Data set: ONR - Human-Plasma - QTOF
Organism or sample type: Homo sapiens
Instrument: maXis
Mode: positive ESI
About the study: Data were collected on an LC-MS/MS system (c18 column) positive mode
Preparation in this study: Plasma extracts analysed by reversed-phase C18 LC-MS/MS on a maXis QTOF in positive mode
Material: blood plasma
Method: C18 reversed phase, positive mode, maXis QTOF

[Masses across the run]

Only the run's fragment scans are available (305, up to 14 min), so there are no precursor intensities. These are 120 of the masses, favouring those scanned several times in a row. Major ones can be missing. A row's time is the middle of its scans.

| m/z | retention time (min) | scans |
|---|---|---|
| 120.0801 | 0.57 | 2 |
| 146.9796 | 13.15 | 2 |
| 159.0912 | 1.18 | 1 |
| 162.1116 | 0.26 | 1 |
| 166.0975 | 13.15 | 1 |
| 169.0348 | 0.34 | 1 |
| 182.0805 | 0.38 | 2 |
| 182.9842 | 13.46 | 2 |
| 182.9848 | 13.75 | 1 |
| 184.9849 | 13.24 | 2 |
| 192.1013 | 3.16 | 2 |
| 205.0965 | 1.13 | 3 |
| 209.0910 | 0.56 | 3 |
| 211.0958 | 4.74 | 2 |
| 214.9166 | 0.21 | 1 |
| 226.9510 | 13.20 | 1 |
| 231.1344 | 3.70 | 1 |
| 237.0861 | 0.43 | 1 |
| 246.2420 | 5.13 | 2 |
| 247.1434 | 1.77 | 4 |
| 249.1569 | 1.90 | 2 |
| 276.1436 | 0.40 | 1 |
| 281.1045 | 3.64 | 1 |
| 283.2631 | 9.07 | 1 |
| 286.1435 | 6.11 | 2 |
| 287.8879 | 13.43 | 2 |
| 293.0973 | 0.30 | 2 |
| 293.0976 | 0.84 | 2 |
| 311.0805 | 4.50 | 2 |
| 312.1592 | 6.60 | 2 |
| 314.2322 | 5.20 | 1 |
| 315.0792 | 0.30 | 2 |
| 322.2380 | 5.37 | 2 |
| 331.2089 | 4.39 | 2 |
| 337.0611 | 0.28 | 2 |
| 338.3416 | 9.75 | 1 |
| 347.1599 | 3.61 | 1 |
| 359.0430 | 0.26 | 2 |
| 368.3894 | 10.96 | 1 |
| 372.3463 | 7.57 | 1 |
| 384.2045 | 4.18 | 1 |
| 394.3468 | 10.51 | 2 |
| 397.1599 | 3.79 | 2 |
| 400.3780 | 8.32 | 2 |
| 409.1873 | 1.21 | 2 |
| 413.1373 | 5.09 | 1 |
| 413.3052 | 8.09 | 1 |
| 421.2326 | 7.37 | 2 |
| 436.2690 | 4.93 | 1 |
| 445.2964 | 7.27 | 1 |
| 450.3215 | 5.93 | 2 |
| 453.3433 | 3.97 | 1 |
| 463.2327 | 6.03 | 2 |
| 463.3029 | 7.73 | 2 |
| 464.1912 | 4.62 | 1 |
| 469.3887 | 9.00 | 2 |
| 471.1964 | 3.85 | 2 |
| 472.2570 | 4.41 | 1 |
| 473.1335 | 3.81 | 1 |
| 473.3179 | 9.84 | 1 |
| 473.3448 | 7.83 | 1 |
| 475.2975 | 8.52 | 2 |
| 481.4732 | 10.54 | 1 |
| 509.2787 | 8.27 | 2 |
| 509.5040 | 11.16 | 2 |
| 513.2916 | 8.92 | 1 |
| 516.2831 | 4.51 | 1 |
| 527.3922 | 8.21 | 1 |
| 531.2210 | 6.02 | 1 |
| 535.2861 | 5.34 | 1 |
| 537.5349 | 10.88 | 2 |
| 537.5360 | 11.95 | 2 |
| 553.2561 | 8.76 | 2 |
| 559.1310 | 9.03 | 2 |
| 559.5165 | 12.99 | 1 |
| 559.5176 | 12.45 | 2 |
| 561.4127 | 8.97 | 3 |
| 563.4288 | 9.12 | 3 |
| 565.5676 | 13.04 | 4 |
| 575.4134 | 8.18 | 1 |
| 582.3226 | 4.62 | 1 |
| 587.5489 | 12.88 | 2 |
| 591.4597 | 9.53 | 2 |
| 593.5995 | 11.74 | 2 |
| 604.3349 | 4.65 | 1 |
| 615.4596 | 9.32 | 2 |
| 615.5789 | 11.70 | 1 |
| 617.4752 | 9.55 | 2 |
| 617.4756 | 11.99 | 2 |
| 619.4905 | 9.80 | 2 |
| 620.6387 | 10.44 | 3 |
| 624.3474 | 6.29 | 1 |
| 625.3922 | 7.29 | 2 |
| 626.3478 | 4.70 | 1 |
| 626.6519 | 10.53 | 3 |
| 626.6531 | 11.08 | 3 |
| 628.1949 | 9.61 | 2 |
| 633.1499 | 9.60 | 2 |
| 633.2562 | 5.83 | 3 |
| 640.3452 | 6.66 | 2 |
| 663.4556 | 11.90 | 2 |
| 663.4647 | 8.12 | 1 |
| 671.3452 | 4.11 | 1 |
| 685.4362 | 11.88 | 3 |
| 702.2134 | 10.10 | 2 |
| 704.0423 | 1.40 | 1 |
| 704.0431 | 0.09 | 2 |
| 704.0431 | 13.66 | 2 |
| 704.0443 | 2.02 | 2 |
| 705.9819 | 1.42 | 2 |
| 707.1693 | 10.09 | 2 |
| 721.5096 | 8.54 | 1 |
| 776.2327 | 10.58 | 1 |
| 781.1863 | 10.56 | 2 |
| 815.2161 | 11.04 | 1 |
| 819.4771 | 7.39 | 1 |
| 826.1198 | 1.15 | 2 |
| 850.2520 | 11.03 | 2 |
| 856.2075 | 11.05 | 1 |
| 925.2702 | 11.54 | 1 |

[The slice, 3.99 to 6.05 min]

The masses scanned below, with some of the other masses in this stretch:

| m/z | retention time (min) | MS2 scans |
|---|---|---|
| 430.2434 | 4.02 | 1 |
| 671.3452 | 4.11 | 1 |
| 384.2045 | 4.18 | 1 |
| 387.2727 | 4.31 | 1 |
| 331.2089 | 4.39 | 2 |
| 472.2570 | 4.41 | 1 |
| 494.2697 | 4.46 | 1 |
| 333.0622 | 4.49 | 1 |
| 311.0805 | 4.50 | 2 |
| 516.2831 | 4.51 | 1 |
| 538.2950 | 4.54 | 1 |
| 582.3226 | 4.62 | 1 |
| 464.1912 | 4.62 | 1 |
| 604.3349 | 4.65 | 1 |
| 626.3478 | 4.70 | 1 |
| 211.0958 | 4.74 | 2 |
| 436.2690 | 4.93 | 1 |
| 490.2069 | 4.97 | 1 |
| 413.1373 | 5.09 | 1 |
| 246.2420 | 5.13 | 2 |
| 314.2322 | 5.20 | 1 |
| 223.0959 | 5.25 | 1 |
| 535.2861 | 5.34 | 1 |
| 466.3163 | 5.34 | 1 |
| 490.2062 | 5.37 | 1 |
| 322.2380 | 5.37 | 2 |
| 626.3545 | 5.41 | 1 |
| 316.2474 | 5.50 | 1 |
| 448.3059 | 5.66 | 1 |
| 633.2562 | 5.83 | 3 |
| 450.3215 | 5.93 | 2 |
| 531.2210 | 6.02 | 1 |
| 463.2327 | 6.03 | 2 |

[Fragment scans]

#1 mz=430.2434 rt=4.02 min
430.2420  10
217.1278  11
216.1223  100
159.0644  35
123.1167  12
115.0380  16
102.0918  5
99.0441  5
[M+H]+ of C21H35NO8, probably COC(=O)CCC(=O)OCCN1C(C)(C)CC(OC(=O)CCC(=O)OC)CC1(C)C. Likely class: Carboxylic acids and derivatives.
Assigned peaks:
99.0441: C5H7O2+
102.0918: C5H12NO+
115.0380: C5H7O3+
123.1167: C9H15+
159.0644: C7H11O4+
216.1223: C10H18NO4+
430.2420: C21H36NO8+ precursor
Candidates for C21H35NO8 [M+H]+, with the chance of each:
COC(=O)CCC(=O)OCCN1C(C)(C)CC(OC(=O)CCC(=O)OC)CC1(C)C: 0.78
something else: 0.22

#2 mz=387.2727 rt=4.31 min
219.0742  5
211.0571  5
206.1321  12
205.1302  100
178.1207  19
Tentative composition C20H36N4NaO2+.
Assigned peaks:
205.1302: C10H18N2NaO+ (C10H18N2O lost)

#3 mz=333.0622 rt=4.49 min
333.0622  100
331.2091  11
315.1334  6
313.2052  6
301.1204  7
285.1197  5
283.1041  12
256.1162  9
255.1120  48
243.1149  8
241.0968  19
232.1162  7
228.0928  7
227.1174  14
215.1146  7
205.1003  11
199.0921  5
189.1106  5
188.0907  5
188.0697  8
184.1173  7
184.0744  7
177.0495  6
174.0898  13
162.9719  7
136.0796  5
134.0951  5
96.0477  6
Ion formula C12H14N4NaO4S+; adduct and structure open. This ion alone may not settle the call.

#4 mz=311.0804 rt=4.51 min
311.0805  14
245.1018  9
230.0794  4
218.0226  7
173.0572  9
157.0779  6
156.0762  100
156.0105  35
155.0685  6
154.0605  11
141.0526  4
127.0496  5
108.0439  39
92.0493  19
[M+H]+ of C12H14N4O4S, probably Sulfadimethoxine, COc1cc(NS(=O)(=O)c2ccc(N)cc2)nc(OC)n1. Likely class: Benzene and substituted derivatives.
Assigned peaks:
92.0493: C6H6N+
108.0439: C6H6NO+
127.0496: C5H7N2O2+ (C7H8N2O2S lost)
154.0605: C6H8N3O2+ (C6H7NO2S lost)
156.0105: C6H6NO2S+ (C6H9N3O2 lost)
156.0762: C6H10N3O2+ (C6H5NO2S lost)
218.0226: C6H8N3O4S+ (C6H7N lost)
245.1018: C12H13N4O2+ (H2O2S lost)
311.0805: C12H15N4O4S+ precursor
Candidates for C12H14N4O4S [M+H]+, with the chance of each:
Sulfadimethoxine, COc1cc(NS(=O)(=O)c2ccc(N)cc2)nc(OC)n1: 0.79
sulphamoprine, COc1cc(OC)nc(NS(=O)(=O)c2ccc(N)cc2)n1: 0.09
Sulfadoxine, COc1ncnc(NS(=O)(=O)c2ccc(N)cc2)c1OC: 0.05
something else: 0.07

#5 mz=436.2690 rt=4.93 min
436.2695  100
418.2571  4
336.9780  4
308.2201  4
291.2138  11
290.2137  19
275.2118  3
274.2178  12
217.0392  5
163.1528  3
Ion formula C24H38NO6+; adduct and structure open. A better scan would help confirm this.

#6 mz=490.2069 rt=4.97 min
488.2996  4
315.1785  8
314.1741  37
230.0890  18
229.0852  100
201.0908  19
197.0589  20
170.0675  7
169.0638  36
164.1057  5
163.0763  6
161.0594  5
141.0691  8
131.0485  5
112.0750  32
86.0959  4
Likely formula C25H31NO9 ([M+H]+, ion C25H32NO9+). Likely class: Organooxygen compounds.
Assigned peaks:
86.0959: C5H12N+
112.0750: C6H10NO+
131.0485: C9H7O+
141.0691: C11H9+
161.0594: C10H9O2+
164.1057: C10H14NO+
169.0638: C12H9O+
197.0589: C13H9O2+
201.0908: C13H13O2+
229.0852: C14H13O3+
314.1741: C19H24NO3+ (C6H8O6 lost)
Candidates for C25H31NO9 [M+H]+, with the chance of each:
COc1cc(C=CC=CC=CC(=O)N2CCCCC2)ccc1OC1OC(C(=O)O)C(O)C(O)C1O (in silico): 0.15
something else: 0.85

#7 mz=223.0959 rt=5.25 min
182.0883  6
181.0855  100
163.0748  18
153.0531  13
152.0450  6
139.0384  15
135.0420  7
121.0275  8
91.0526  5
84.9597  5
Ion formula C12H15O4+; adduct and structure open. Likely class: Fatty Acyls.
Assigned peaks:
121.0275: C7H5O2+ (C5H10O2 lost)
139.0384: C7H7O3+ (C5H8O lost)
153.0531: C8H9O3+ (C4H6O lost)
163.0748: C10H11O2+ (C2H4O2 lost)
181.0855: C10H13O3+ (C2H2O lost)

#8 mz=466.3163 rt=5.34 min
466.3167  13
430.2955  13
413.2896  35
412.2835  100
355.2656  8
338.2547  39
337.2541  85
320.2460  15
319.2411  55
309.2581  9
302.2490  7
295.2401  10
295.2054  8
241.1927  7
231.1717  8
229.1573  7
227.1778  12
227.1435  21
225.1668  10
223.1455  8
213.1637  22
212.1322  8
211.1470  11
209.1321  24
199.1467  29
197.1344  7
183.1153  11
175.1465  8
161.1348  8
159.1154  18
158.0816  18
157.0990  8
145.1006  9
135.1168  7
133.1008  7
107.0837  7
[M+H]+ of C26H43NO6, probably glycocholic acid, CC(CCC(=O)NCC(=O)O)C1CCC2C3C(O)CC4CC(O)CCC4(C)C3CC(O)C12C. Likely class: Steroids and steroid derivatives.
Assigned peaks:
133.1008: C10H13+
135.1168: C10H15+
145.1006: C11H13+
159.1154: C12H15+
175.1465: C13H19+
183.1153: C14H15+
199.1467: C15H19+
209.1321: C16H17+
211.1470: C16H19+
213.1637: C16H21+
227.1435: C16H19O+
227.1778: C17H23+
229.1573: C16H21O+
231.1717: C16H23O+
241.1927: C18H25+
309.2581: C23H33+
319.2411: C24H31+
412.2835: C26H38NO3+ (3 H2O lost)
430.2955: C26H40NO4+ (2 H2O lost)
466.3167: C26H44NO6+ precursor
Candidates for C26H43NO6 [M+H]+, with the chance of each:
glycocholic acid, CC(CCC(=O)NCC(=O)O)C1CCC2C3C(O)CC4CC(O)CCC4(C)C3CC(O)C12C: 0.88
something else: 0.12

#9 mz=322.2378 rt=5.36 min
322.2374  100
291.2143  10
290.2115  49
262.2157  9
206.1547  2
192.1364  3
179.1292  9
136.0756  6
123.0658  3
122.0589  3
[M+H]+ of C19H31NO3; a weak lead is methyl 12-(5-hydroxy-6-methyl-2-pyridinyl)dodecanoate, COC(=O)CCCCCCCCCCCc1ccc(O)c(C)n1 or something close to it.
Assigned peaks:
122.0589: C7H8NO+
136.0756: C8H10NO+ (C11H22O2 lost)
179.1292: C11H17NO+•
192.1364: C12H18NO+ (C7H14O2 lost)
262.2157: C17H28NO+ (C2H4O2 lost)
290.2115: C18H28NO2+ (CH4O lost)
322.2374: C19H32NO3+ precursor
Candidates for C19H31NO3 [M+H]+, with the chance of each:
methyl 12-(5-hydroxy-6-methyl-2-pyridinyl)dodecanoate, COC(=O)CCCCCCCCCCCc1ccc(O)c(C)n1: 0.27
something else: 0.73

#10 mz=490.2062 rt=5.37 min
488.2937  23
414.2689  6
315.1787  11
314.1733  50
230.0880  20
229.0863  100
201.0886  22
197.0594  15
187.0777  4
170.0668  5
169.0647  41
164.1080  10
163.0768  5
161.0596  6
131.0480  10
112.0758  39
Likely formula C25H31NO9 ([M+H]+, ion C25H32NO9+). Likely class: Organooxygen compounds.
Assigned peaks:
112.0758: C6H10NO+
131.0480: C9H7O+
161.0596: C10H9O2+
169.0647: C12H9O+
197.0594: C13H9O2+
229.0863: C14H13O3+
314.1733: C19H24NO3+ (C6H8O6 lost)
Candidates for C25H31NO9 [M+H]+, with the chance of each:
COc1cc(C=CC=CC=CC(=O)N2CCCCC2)ccc1OC1OC(C(=O)O)C(O)C(O)C1O (in silico): 0.15
something else: 0.85

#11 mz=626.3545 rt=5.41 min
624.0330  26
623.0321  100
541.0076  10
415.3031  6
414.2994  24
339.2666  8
Likely formula C32H51NO11 ([M+H]+, ion C32H52NO11+). Much of the strong signal is not assigned to this ion.

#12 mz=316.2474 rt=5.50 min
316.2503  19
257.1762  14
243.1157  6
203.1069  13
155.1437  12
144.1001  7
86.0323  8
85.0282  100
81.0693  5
Ion formula C17H34NO4+; adduct and structure open. Likely class: Fatty Acyls. A better scan would help confirm this.
Assigned peaks:
81.0693: C6H9+
85.0282: C4H5O2+
316.2503: C17H34NO4+ precursor

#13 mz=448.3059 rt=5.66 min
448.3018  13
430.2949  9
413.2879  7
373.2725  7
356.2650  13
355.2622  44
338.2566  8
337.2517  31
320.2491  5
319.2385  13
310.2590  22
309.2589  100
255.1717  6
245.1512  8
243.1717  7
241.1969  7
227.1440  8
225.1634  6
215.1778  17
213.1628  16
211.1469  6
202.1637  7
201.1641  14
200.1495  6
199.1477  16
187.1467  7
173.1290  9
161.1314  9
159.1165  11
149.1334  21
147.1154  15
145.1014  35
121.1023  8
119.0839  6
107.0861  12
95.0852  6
Ion formula C26H42NO5+; adduct and structure open. Likely class: Steroids and steroid derivatives.
Assigned peaks:
95.0852: C7H11+
107.0861: C8H11+
119.0839: C9H11+
145.1014: C11H13+
147.1154: C11H15+
159.1165: C12H15+
161.1314: C12H17+
187.1467: C14H19+
199.1477: C15H19+
201.1641: C15H21+
211.1469: C16H19+
213.1628: C16H21+
215.1778: C16H23+
225.1634: C17H21+
243.1717: C17H23O+
245.1512: C16H21O2+
255.1717: C18H23O+ (C8H19NO4 lost)
319.2385: C24H31+
337.2517: C24H33O+
355.2622: C24H35O2+ (C2H7NO3 lost)
373.2725: C24H37O3+ (C2H5NO2 lost)
430.2949: C26H40NO4+ (H2O lost)
448.3018: C26H42NO5+ precursor

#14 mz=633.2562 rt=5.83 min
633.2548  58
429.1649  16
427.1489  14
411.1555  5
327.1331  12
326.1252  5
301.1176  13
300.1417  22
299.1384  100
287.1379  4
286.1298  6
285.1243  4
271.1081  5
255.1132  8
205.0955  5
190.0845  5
Tentative composition C33H37N4O9+.
Assigned peaks:
190.0845: C11H12NO2+
205.0955: C11H13N2O2+
255.1132: C15H15N2O2+
271.1081: C15H15N2O3+
287.1379: C16H19N2O3+
299.1384: C17H19N2O3+
301.1176: C16H17N2O4+
327.1331: C18H19N2O4+
427.1489: C22H23N2O7+
633.2548: C33H37N4O9+ precursor

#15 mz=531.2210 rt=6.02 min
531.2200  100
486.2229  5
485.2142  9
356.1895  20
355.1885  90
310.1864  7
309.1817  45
Likely formula C26H36O10 ([M+Na]+, ion C26H36NaO10+).
Assigned peaks:
485.2142: C25H34NaO8+ (CH2O2 lost)
531.2200: C26H36NaO10+ precursor

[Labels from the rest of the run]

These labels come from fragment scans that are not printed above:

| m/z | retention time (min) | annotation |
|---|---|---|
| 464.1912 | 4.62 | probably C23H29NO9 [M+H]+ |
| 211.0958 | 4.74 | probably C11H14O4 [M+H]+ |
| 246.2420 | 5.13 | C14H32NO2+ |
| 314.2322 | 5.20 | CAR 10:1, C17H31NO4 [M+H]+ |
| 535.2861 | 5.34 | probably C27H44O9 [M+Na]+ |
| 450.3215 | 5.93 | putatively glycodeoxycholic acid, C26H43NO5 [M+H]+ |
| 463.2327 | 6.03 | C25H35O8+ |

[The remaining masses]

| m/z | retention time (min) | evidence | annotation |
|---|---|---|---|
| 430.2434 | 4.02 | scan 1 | likely COC(=O)CCC(=O)OCCN1C(C)(C)CC(OC(=O)CCC(=O)OC)CC1(C)C, C21H35NO8 [M+H]+, usually a lab contaminant |
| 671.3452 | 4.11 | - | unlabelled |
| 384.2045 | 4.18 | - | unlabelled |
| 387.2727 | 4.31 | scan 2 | tentatively C20H36N4NaO2+ |
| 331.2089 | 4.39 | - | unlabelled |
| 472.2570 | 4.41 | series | probably an ethoxylated polymer, in a series with steps of C2H4O |
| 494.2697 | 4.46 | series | probably an ethoxylated polymer, in a series with steps of C2H4O |
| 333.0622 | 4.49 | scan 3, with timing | probably [M+Na]+ of the molecule that gives 311.0805 (likely Sulfadimethoxine), often an added standard |
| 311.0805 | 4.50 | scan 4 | likely Sulfadimethoxine, C12H14N4O4S [M+H]+, often an added standard |
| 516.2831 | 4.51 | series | probably an ethoxylated polymer, in a series with steps of C2H4O |
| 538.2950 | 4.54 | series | probably an ethoxylated polymer, in a series with steps of C2H4O |
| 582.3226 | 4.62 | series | probably an ethoxylated polymer, in a series with steps of C2H4O |
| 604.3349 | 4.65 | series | probably an ethoxylated polymer, in a series with steps of C2H4O |
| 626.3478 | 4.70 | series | probably an ethoxylated polymer, in a series with steps of C2H4O |
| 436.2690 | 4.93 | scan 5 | probably C24H38NO6+ |
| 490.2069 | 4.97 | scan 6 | probably C25H31NO9 [M+H]+ |
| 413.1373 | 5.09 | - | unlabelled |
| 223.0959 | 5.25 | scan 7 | C12H15O4+ |
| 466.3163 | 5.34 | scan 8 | likely glycocholic acid, C26H43NO6 [M+H]+ |
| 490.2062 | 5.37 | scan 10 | probably C25H31NO9 [M+H]+ |
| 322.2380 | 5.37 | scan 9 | tentatively methyl 12-(5-hydroxy-6-methyl-2-pyridinyl)dodecanoate or an isomer, C19H31NO3 [M+H]+ |
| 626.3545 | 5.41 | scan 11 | probably C32H51NO11 [M+H]+ (the spectrum may be mixed) |
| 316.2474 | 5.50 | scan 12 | probably C17H34NO4+ |
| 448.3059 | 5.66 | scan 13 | C26H42NO5+ |
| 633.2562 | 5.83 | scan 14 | tentatively C33H37N4O9+ |
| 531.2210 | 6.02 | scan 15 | probably C26H36O10 [M+Na]+ |

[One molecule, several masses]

- At 4.50 min, 2 masses probably come from one molecule, likely Sulfadimethoxine (C12H14N4O4S), often an added standard: 311.0805 [M+H]+ and 333.0622 [M+Na]+.